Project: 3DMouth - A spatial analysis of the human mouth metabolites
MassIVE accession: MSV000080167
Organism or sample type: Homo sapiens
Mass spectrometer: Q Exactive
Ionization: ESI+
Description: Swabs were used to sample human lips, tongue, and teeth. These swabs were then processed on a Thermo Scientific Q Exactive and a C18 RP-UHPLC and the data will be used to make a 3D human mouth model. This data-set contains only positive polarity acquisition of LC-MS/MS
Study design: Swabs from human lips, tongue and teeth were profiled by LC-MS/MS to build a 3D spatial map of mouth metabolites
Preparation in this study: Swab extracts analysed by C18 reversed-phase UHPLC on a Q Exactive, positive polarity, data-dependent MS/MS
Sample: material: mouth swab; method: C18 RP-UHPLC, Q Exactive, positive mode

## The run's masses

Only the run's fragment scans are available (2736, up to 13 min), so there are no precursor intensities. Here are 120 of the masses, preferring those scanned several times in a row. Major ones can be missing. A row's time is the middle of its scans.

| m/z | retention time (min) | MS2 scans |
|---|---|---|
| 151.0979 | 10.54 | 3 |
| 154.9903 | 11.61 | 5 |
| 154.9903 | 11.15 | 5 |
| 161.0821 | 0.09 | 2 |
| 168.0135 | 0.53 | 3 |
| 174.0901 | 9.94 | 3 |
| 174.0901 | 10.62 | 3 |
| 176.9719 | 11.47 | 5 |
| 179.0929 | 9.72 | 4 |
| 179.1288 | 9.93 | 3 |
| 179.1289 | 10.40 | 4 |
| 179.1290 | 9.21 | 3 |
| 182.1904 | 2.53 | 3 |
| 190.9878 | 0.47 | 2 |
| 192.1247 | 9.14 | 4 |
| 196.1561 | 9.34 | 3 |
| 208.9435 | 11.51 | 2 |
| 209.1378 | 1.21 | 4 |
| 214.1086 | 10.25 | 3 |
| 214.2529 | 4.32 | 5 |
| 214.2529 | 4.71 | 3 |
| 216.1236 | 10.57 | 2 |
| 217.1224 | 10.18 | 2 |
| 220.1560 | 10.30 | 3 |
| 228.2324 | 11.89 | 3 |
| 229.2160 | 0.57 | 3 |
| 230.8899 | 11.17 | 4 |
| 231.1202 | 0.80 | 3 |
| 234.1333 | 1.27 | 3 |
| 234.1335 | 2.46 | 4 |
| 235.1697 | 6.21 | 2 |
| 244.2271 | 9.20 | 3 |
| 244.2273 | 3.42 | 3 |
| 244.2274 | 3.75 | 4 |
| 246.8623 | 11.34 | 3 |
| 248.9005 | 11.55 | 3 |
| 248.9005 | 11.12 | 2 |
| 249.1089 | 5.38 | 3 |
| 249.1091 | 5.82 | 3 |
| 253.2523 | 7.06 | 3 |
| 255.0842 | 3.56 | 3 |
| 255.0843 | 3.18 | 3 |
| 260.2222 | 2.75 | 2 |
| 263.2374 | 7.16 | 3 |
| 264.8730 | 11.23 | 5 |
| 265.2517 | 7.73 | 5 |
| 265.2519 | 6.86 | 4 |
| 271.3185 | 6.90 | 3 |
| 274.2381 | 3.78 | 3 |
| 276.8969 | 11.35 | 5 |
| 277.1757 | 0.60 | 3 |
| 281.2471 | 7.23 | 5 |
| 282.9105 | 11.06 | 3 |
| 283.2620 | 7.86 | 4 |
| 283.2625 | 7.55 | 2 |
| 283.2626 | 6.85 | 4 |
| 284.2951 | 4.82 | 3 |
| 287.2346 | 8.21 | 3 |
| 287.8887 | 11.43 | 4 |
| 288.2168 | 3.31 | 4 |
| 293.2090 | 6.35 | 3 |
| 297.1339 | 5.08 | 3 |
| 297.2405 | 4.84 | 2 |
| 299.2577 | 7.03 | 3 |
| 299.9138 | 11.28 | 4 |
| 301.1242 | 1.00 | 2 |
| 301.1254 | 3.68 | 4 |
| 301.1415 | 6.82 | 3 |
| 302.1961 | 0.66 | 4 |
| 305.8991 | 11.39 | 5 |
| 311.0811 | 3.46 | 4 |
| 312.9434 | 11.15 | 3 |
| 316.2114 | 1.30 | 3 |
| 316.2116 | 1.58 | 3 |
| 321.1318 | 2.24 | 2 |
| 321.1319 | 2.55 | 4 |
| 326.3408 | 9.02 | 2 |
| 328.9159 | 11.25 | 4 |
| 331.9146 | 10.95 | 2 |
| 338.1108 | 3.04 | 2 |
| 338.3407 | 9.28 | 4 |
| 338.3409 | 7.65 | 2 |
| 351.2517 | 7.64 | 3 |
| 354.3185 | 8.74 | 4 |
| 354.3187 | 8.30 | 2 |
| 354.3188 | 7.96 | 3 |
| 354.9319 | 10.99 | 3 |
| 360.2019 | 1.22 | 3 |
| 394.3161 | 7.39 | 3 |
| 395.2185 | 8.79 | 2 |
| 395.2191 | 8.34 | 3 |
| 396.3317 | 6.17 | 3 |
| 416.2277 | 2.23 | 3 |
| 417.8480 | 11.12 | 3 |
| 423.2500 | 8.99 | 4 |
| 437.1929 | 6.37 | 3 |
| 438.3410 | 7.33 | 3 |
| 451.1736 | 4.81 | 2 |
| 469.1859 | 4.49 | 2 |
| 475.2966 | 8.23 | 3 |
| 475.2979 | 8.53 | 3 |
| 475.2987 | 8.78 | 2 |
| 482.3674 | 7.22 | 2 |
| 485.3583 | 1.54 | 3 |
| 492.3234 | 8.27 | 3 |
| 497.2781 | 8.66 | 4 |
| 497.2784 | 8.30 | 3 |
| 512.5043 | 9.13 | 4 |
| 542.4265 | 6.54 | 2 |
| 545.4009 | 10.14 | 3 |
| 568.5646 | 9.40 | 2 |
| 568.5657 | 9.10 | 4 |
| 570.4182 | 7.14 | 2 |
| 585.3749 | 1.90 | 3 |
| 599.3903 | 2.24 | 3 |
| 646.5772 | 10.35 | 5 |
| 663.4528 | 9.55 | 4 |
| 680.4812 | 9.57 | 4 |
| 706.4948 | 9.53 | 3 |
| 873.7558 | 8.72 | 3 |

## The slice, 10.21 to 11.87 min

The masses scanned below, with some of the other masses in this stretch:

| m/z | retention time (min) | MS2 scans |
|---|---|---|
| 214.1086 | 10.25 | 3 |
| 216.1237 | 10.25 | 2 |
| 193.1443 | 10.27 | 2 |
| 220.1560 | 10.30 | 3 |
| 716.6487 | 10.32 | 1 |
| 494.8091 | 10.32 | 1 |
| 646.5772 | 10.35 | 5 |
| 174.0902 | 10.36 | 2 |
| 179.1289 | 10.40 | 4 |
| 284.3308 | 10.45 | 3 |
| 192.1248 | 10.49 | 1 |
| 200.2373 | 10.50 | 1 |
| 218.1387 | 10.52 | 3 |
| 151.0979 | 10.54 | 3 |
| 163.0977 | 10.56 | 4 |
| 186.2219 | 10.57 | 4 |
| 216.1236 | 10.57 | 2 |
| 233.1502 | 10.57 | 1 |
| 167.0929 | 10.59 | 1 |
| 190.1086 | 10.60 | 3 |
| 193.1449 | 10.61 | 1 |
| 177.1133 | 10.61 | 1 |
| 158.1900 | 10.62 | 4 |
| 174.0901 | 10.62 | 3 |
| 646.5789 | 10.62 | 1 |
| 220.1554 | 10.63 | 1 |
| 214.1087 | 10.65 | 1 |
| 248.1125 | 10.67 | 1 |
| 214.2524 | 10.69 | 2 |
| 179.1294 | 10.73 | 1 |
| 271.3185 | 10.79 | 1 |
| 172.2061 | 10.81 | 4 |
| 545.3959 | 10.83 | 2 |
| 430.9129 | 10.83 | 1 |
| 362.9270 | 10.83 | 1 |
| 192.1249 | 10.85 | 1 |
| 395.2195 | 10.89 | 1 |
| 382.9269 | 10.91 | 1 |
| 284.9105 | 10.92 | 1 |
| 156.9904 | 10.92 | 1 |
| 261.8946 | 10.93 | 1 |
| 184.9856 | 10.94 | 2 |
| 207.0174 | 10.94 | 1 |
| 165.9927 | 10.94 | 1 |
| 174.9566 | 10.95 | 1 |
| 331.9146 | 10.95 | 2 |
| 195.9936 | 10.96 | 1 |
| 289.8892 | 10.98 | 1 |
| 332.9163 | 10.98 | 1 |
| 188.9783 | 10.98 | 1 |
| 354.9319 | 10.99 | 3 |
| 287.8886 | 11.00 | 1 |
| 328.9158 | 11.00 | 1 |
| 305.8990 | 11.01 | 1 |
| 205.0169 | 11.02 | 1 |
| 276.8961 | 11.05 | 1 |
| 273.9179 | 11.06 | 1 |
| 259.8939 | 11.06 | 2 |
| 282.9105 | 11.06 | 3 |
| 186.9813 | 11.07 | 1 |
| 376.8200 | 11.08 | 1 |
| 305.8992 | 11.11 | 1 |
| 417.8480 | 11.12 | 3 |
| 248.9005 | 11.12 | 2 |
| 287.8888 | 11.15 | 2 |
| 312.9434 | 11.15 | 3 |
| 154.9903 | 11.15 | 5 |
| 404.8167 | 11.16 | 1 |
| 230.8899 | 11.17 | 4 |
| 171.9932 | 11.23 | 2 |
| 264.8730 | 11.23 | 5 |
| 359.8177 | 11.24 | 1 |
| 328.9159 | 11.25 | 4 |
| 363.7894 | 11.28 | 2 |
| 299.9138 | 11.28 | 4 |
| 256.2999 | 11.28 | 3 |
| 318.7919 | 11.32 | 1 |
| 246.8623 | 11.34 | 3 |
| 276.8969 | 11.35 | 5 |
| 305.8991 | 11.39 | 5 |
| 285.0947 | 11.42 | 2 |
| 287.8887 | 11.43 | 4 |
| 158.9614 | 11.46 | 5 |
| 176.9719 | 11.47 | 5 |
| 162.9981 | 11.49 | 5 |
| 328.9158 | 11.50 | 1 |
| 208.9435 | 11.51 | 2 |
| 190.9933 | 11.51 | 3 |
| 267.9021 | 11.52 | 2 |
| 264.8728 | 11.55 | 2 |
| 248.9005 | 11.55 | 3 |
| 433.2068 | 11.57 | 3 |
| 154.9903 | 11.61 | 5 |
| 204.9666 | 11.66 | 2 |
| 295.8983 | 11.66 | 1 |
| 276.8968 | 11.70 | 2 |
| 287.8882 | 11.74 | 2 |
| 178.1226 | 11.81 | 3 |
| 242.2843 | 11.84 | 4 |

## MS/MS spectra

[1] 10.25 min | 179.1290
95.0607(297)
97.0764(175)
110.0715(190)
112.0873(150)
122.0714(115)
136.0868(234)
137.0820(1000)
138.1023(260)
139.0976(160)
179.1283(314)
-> Composition C9H15N4+; not identified further. A better scan would help confirm this.
Peak formulas, by exact mass:
  179.1283 C9H15N4+ precursor
  139.0976 C6H11N4+ (C3H4 lost)
  138.1023 C7H12N3+ (C2H3N lost)
  137.0820 C6H9N4+ (C3H6 lost)
  136.0868 C7H10N3+ (C2H5N lost)
  122.0714 C6H8N3+ (C3H7N lost)
  112.0873 C5H10N3+ (C4H5N lost)
  110.0715 C5H8N3+ (C4H7N lost)
  97.0764 C5H9N2+ (C4H6N2 lost)
  95.0607 C5H7N2+ (C4H8N2 lost)

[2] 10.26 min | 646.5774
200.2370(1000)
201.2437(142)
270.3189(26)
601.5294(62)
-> Ion formula probably C41H76NO4+. A better scan would help confirm this.
Peak formulas, by exact mass:
  200.2370 C13H30N+

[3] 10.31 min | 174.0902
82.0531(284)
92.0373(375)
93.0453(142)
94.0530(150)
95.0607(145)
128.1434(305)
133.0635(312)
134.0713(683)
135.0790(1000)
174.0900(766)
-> No confident match or formula.

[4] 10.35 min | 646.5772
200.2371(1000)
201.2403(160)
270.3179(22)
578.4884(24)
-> Ion formula probably C41H76NO4+. A better scan would help confirm this.
Peak formulas, by exact mass:
  200.2371 C13H30N+

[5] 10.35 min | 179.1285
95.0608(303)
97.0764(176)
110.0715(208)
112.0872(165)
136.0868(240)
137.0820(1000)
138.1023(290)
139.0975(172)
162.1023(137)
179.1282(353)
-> Composition C9H15N4+; not identified further. A better scan would help confirm this.
Peak formulas, by exact mass:
  179.1282 C9H15N4+ precursor
  162.1023 C9H12N3+ (NH3 lost)
  139.0975 C6H11N4+ (C3H4 lost)
  138.1023 C7H12N3+ (C2H3N lost)
  137.0820 C6H9N4+ (C3H6 lost)
  136.0868 C7H10N3+ (C2H5N lost)
  112.0872 C5H10N3+ (C4H5N lost)
  110.0715 C5H8N3+ (C4H7N lost)
  97.0764 C5H9N2+ (C4H6N2 lost)
  95.0608 C5H7N2+ (C4H8N2 lost)

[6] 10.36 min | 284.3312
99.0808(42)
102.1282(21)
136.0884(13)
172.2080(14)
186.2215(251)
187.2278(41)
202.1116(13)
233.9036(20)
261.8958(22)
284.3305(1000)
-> Ion formula probably C19H42N+. A better scan would help confirm this.
Peak formulas, by exact mass:
  284.3305 C19H42N+ precursor
  186.2215 C12H28N+ (C7H14 lost)
  172.2080 C11H26N+
  102.1282 C6H16N+

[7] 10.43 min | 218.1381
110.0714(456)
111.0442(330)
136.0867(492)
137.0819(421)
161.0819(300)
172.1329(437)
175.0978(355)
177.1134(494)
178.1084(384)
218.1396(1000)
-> Ion formula probably C10H20NO4+.
Peak formulas, by exact mass:
  218.1396 C10H20NO4+ precursor
  178.1084 C7H16NO4+ (C3H4 lost)
  177.1134 C8H17O4+ (C2H3N lost)
  175.0978 C8H15O4+ (C2H5N lost)
  172.1329 C9H18NO2+ (CH2O2 lost)
  161.0819 C7H13O4+ (C3H7N lost)
  137.0819 C5H13O4+ (C5H7N lost)
  111.0442 C6H7O2+

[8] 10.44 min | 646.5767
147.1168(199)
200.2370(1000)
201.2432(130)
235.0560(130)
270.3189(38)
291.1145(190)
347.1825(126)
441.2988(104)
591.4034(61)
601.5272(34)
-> Ion formula probably C41H76NO4+. A better scan would help confirm this.
Peak formulas, by exact mass:
  200.2370 C13H30N+
  147.1168 C11H15+

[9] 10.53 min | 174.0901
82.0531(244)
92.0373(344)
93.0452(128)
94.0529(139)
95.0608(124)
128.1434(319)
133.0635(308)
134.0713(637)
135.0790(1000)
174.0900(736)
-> Unknown.

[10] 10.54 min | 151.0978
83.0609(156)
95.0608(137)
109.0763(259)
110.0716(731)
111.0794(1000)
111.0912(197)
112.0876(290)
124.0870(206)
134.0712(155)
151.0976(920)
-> Composition C7H11N4+; not identified further.
Peak formulas, by exact mass:
  151.0976 C7H11N4+ precursor
  134.0712 C7H8N3+ (NH3 lost)
  124.0870 C6H10N3+ (HCN lost)
  112.0876 C5H10N3+ (C2HN lost)
  111.0912 C6H11N2+ (CN2 lost)
  110.0716 C5H8N3+ (C2H3N lost)
  109.0763 C6H9N2+ (CH2N2 lost)
  95.0608 C5H7N2+ (C2H4N2 lost)
  83.0609 C4H7N2+ (C3H4N2 lost)

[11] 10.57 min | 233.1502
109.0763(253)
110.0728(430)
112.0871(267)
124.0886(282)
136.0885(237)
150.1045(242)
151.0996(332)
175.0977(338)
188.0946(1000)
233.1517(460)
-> Ion formula probably C11H17N6+. This ion alone may not settle the call.
Peak formulas, by exact mass:
  233.1517 C11H17N6+ precursor
  188.0946 C9H10N5+ (C2H7N lost)
  175.0977 C9H11N4+ (C2H6N2 lost)
  151.0996 C7H11N4+ (C4H6N2 lost)
  150.1045 C8H12N3+ (C3H5N3 lost)
  136.0885 C7H10N3+ (C4H7N3 lost)
  124.0886 C6H10N3+
  112.0871 C5H10N3+
  110.0728 C5H8N3+
  109.0763 C6H9N2+

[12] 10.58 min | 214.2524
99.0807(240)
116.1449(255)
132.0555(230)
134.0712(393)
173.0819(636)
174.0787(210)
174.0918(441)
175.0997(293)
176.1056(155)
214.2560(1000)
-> Ion formula probably C14H32N+. Much of the strong signal is not assigned to this ion.

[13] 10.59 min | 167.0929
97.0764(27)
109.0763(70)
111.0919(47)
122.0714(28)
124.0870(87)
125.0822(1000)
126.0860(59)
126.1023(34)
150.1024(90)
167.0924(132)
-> C7H11N4O+; most likely C7H10N4O as [M+H]+. No structure assigned. Likely class: Organonitrogen compounds.
Peak formulas, by exact mass:
  167.0924 C7H11N4O+ precursor
  125.0822 C5H9N4+ (C2H2O lost)
  124.0870 C6H10N3+ (HNCO lost)
  111.0919 C6H11N2+ (CN2O lost)
  109.0763 C6H9N2+ (CH2N2O lost)
Possible structures for C7H10N4O [M+H]+ (probability):
  CC(=O)Nc1nc(C)nc(C)n1 (in silico), p=0.06
  CC(=O)Nc1nnc(C)c(C)n1 (in silico), p=0.05
  N-[6-(methylamino)pyrimidin-4-yl]acetamide, CNc1cc(NC(C)=O)ncn1, p=0.04
  none of these, p=0.85

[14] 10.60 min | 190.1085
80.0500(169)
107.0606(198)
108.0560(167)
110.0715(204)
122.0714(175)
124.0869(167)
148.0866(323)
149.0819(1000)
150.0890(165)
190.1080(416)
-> Composition C9H12N5+; not identified further.
Peak formulas, by exact mass:
  190.1080 C9H12N5+ precursor
  149.0819 C7H9N4+ (C2H3N lost)
  148.0866 C8H10N3+ (CH2N2 lost)
  124.0869 C6H10N3+ (C3H2N2 lost)
  122.0714 C6H8N3+ (C3H4N2 lost)
  110.0715 C5H8N3+ (C4H4N2 lost)
  108.0560 C5H6N3+ (C4H6N2 lost)
  107.0606 C6H7N2+ (C3H5N3 lost)
  80.0500 C5H6N+

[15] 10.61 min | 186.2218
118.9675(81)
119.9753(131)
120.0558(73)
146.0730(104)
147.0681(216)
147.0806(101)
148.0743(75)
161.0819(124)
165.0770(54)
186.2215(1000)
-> Ion formula probably C12H28N+. Possibly formed in the source.

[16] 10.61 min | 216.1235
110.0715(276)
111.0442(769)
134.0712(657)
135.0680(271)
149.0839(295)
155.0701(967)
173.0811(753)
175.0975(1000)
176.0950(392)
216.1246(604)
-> Ion formula probably C9H15N5Na+. This ion alone may not settle the call.
Peak formulas, by exact mass:
  216.1246 C9H15N5Na+ precursor
  173.0811 C7H10N4Na+ (C2H5N lost)
  149.0839 C7H9N4+ (C2H6NNa lost)
  135.0680 C6H7N4+ (C3H8NNa lost)
  134.0712 C7H8N3+ (C2H7N2Na lost)
  110.0715 C5H8N3+

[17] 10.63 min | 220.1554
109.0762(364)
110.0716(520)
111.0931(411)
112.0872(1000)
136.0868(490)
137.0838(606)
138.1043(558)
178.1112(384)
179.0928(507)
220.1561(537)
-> Ion formula probably C11H18N5+.
Peak formulas, by exact mass:
  220.1561 C11H18N5+ precursor
  178.1112 C8H12N5+ (C3H6 lost)
  138.1043 C7H12N3+ (C4H6N2 lost)
  137.0838 C6H9N4+ (C5H9N lost)
  136.0868 C7H10N3+ (C4H8N2 lost)
  112.0872 C5H10N3+
  111.0931 C6H11N2+
  110.0716 C5H8N3+
  109.0762 C6H9N2+

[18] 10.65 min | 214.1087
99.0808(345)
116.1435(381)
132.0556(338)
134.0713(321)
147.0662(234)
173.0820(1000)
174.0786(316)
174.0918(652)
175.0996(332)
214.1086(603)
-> Composition C11H12N5+; not identified further. A better scan would help confirm this.
Peak formulas, by exact mass:
  214.1086 C11H12N5+ precursor
  175.0996 C9H11N4+ (C2HN lost)
  174.0786 C8H8N5+ (C3H4 lost)
  173.0820 C9H9N4+ (C2H3N lost)
  147.0662 C7H7N4+ (C4H5N lost)
  134.0713 C7H8N3+ (C4H4N2 lost)
  132.0556 C7H6N3+ (C4H6N2 lost)

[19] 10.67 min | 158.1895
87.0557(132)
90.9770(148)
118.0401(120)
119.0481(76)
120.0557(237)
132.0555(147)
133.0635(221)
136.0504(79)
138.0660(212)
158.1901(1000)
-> Unknown.

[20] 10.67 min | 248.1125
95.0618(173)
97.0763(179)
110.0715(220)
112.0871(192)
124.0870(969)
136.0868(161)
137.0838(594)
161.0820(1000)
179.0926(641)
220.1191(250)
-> Mass differences fit CO to 220.1191. Ranked ion formulas (unconfirmed): C10H18NO6+ 0.72; C11H14N5O2+ 0.21. If right, neutral C10H17NO6, [M+H]+. Assuming C10H18NO6+: peaks explained: 220.1191 C9H18NO5+, 179.0926 C7H15O5+, 161.0820 C7H13O4+.

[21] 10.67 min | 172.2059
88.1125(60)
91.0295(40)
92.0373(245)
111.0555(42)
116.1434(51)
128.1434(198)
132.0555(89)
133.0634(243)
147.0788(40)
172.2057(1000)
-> Ion formula probably C11H26N+. A better scan would help confirm this.

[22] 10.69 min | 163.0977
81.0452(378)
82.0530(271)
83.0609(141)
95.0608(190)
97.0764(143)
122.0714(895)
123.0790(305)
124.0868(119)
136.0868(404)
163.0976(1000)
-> Composition C8H11N4+; not identified further.
Peak formulas, by exact mass:
  163.0976 C8H11N4+ precursor
  136.0868 C7H10N3+ (HCN lost)
  124.0868 C6H10N3+ (C2HN lost)
  122.0714 C6H8N3+ (C2H3N lost)
  97.0764 C5H9N2+ (C3H2N2 lost)
  95.0608 C5H7N2+ (C3H4N2 lost)
  83.0609 C4H7N2+ (C4H4N2 lost)
  81.0452 C4H5N2+ (C4H6N2 lost)

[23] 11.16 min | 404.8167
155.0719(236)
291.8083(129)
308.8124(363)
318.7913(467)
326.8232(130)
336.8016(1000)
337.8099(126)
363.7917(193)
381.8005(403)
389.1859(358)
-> Reads as inorganic or metal-containing ion.

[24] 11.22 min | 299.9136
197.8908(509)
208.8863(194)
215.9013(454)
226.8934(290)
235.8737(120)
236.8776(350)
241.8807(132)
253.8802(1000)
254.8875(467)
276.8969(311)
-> Reads as inorganic or metal-containing ion.

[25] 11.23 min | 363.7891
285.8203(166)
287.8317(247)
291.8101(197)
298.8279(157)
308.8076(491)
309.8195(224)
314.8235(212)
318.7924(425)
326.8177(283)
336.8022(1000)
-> Reads as inorganic or metal-containing ion.

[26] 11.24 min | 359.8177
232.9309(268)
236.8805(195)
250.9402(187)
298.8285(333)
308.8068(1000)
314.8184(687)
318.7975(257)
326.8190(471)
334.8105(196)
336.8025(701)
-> Reads as inorganic or metal-containing ion.

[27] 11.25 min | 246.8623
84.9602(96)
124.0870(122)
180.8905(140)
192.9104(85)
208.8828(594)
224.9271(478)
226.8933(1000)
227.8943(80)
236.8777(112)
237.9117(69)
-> Reads as inorganic or metal-containing ion.

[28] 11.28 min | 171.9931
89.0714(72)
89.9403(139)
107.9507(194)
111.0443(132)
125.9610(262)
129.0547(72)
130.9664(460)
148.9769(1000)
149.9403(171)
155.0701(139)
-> Reads as inorganic or metal-containing ion.

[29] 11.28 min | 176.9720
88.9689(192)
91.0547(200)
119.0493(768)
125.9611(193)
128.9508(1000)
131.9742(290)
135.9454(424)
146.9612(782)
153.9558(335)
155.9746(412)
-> Reads as inorganic or metal-containing ion.

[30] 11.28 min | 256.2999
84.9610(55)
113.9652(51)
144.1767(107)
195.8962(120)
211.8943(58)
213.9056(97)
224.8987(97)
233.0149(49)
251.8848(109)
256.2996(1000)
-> Reads as inorganic or metal-containing ion.

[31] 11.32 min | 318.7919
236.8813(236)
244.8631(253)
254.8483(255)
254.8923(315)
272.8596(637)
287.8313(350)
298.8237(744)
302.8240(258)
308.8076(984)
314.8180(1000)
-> Reads as inorganic or metal-containing ion.

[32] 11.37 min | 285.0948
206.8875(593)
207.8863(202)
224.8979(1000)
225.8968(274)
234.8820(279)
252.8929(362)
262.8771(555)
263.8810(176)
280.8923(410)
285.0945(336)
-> Ion formula probably C11H18NaO7+. This ion alone may not settle the call. Much of the strong signal is not assigned to this ion.

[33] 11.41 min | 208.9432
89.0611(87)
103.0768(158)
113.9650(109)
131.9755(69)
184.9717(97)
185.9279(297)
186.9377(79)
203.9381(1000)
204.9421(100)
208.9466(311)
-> Reads as inorganic or metal-containing ion.

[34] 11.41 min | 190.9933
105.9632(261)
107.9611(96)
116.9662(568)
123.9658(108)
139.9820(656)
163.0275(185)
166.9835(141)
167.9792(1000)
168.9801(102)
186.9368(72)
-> Reads as inorganic or metal-containing ion.

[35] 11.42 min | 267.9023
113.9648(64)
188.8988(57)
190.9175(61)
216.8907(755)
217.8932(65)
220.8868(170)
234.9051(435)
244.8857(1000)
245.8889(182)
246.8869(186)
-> Reads as inorganic or metal-containing ion.

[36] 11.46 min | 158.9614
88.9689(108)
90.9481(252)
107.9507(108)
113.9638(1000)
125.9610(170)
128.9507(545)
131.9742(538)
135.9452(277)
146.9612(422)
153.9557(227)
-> Reads as salt cluster ion.

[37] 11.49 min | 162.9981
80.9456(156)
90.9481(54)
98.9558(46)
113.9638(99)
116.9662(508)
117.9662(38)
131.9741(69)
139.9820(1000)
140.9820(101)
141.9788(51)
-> Reads as inorganic or metal-containing ion.

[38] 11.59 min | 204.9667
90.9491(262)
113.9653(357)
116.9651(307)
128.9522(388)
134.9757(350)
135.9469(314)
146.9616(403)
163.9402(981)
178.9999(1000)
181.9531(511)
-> Reads as inorganic or metal-containing ion.

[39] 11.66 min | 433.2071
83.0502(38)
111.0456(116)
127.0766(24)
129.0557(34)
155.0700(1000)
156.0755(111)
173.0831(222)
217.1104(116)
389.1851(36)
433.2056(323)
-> Tentatively 1,4,7,14,17,20-hexaoxacyclohexacosane-8,13,21,26-tetrone, O=C1CCCCC(=O)OCCOCCOC(=O)CCCCC(=O)OCCOCCO1 (C20H32O10, [M+H]+). Likely class: Carboxylic acids and derivatives.
Peak formulas, by exact mass:
  433.2056 C20H33O10+ precursor
  173.0831 C8H13O4+
  155.0700 C8H11O3+
  111.0456 C6H7O2+
Possible structures for C20H32O10 [M+H]+ (probability):
  1,4,7,14,17,20-hexaoxacyclohexacosane-8,13,21,26-tetrone, O=C1CCCCC(=O)OCCOCCOC(=O)CCCCC(=O)OCCOCCO1, p=0.66
  none of these, p=0.34

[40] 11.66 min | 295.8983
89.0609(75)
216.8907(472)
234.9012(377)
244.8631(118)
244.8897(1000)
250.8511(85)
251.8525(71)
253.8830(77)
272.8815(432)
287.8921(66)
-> Reads as inorganic or metal-containing ion.

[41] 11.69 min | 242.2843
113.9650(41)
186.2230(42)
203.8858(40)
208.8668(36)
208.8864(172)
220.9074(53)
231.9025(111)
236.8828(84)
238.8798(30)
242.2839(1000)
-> Ion formula probably C16H36N+. A better scan would help confirm this.

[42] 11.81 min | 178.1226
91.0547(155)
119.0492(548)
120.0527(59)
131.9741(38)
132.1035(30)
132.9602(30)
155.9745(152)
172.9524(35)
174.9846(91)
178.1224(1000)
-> Ion formula probably C11H16NO+.
Peak formulas, by exact mass:
  178.1224 C11H16NO+ precursor
  119.0492 C8H7O+ (C3H9N lost)
  91.0547 C7H7+ (C4H9NO lost)

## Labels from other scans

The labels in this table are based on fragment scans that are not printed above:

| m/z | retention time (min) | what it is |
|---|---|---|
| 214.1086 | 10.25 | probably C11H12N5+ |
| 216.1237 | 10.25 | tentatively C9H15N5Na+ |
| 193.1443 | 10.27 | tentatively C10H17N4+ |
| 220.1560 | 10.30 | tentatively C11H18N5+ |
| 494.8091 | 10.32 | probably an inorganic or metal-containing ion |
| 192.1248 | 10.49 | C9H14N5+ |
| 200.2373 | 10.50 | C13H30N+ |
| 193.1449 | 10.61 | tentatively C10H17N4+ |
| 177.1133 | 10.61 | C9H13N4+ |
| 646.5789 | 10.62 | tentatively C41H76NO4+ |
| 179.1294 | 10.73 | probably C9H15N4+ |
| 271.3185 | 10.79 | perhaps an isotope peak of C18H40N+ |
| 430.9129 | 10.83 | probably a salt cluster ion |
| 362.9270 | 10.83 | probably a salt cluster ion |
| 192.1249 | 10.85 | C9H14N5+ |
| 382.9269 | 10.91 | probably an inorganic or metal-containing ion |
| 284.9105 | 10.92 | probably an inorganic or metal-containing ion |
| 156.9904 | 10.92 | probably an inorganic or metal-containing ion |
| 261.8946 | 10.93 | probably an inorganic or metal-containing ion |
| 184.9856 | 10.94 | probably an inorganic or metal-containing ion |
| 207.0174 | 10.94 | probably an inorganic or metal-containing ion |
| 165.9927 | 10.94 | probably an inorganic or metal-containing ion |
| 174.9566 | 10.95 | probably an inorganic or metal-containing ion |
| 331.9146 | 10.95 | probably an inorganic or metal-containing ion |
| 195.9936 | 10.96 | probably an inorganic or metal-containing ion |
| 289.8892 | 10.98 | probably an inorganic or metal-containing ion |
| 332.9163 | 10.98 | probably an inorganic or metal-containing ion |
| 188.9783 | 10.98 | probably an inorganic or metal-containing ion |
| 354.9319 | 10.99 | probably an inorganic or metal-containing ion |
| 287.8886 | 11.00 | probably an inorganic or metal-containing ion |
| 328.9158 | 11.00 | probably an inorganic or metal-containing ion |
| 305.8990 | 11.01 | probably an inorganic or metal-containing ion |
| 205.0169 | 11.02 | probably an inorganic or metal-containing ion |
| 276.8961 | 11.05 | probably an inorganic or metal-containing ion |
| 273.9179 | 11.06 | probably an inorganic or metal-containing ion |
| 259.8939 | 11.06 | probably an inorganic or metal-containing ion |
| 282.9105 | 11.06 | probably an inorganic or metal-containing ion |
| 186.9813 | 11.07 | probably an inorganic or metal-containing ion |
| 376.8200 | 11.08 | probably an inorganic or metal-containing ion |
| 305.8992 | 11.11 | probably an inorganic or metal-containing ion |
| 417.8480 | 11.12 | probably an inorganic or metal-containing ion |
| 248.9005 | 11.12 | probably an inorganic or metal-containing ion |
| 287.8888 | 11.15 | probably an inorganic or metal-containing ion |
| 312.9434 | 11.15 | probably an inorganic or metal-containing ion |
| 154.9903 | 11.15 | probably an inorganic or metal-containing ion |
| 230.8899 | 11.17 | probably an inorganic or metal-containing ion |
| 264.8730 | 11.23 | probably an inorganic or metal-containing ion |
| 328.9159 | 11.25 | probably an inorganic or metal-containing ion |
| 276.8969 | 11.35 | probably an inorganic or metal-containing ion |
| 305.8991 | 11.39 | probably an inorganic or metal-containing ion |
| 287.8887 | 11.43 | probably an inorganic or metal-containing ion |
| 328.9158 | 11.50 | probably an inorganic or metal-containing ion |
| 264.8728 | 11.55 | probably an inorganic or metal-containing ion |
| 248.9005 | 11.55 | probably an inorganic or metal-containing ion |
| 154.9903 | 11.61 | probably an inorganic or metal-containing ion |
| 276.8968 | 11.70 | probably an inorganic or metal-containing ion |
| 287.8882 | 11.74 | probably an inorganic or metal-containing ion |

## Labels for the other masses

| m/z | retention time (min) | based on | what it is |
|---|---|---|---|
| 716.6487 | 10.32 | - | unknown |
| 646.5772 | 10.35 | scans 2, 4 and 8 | tentatively C41H76NO4+ |
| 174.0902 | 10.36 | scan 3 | unknown |
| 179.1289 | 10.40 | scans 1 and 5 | probably C9H15N4+ |
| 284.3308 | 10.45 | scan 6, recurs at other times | tentatively C19H42N+ (perhaps background, or a peak's tail) |
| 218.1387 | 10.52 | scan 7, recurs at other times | tentatively C10H20NO4+ (perhaps background, or a peak's tail) |
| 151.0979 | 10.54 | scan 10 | C7H11N4+ |
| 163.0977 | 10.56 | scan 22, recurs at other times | C8H11N4+ (perhaps background, or a peak's tail) |
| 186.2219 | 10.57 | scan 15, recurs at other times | tentatively C12H28N+ (perhaps background, or a peak's tail) |
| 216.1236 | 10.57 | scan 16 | tentatively C9H15N5Na+ |
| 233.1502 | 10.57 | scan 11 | tentatively C11H17N6+ |
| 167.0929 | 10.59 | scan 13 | probably C7H10N4O [M+H]+ |
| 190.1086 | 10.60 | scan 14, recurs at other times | C9H12N5+ (perhaps background, or a peak's tail) |
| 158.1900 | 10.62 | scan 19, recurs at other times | unknown (perhaps background, or a peak's tail) |
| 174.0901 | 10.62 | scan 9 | unknown |
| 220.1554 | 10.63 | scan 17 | tentatively C11H18N5+ |
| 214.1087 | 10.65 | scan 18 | probably C11H12N5+ |
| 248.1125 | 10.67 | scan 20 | unknown |
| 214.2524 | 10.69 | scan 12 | tentatively C14H32N+ (the spectrum may be mixed) |
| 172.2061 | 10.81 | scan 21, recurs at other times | tentatively C11H26N+ (perhaps background, or a peak's tail) |
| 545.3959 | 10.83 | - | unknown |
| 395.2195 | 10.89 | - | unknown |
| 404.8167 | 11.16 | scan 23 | probably an inorganic or metal-containing ion |
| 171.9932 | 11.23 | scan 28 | probably an inorganic or metal-containing ion |
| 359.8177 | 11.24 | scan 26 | probably an inorganic or metal-containing ion |
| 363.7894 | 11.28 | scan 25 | probably an inorganic or metal-containing ion |
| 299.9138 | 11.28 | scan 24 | probably an inorganic or metal-containing ion |
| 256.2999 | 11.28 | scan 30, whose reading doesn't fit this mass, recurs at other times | unknown (perhaps background, or a peak's tail) |
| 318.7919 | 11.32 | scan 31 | probably an inorganic or metal-containing ion |
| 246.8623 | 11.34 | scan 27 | probably an inorganic or metal-containing ion |
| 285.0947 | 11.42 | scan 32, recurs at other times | tentatively C11H18NaO7+ (the spectrum may be mixed) (perhaps background, or a peak's tail) |
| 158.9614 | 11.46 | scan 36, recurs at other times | probably a salt cluster ion (perhaps background, or a peak's tail) |
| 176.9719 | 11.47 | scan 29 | probably an inorganic or metal-containing ion |
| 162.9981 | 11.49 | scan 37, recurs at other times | probably an inorganic or metal-containing ion (perhaps background, or a peak's tail) |
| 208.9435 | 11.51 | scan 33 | probably an inorganic or metal-containing ion |
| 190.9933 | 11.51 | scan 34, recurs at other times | probably an inorganic or metal-containing ion (perhaps background, or a peak's tail) |
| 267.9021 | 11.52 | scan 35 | probably an inorganic or metal-containing ion |
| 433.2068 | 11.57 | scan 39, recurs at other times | tentatively 1,4,7,14,17,20-hexaoxacyclohexacosane-8,13,21,26-tetrone, C20H32O10 [M+H]+, usually a lab contaminant (perhaps background, or a peak's tail) |
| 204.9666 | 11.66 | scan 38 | probably an inorganic or metal-containing ion |
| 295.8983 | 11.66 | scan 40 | probably an inorganic or metal-containing ion |
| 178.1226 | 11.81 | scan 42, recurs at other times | tentatively C11H16NO+ (perhaps background, or a peak's tail) |
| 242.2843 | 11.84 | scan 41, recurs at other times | tentatively C16H36N+ (perhaps background, or a peak's tail) |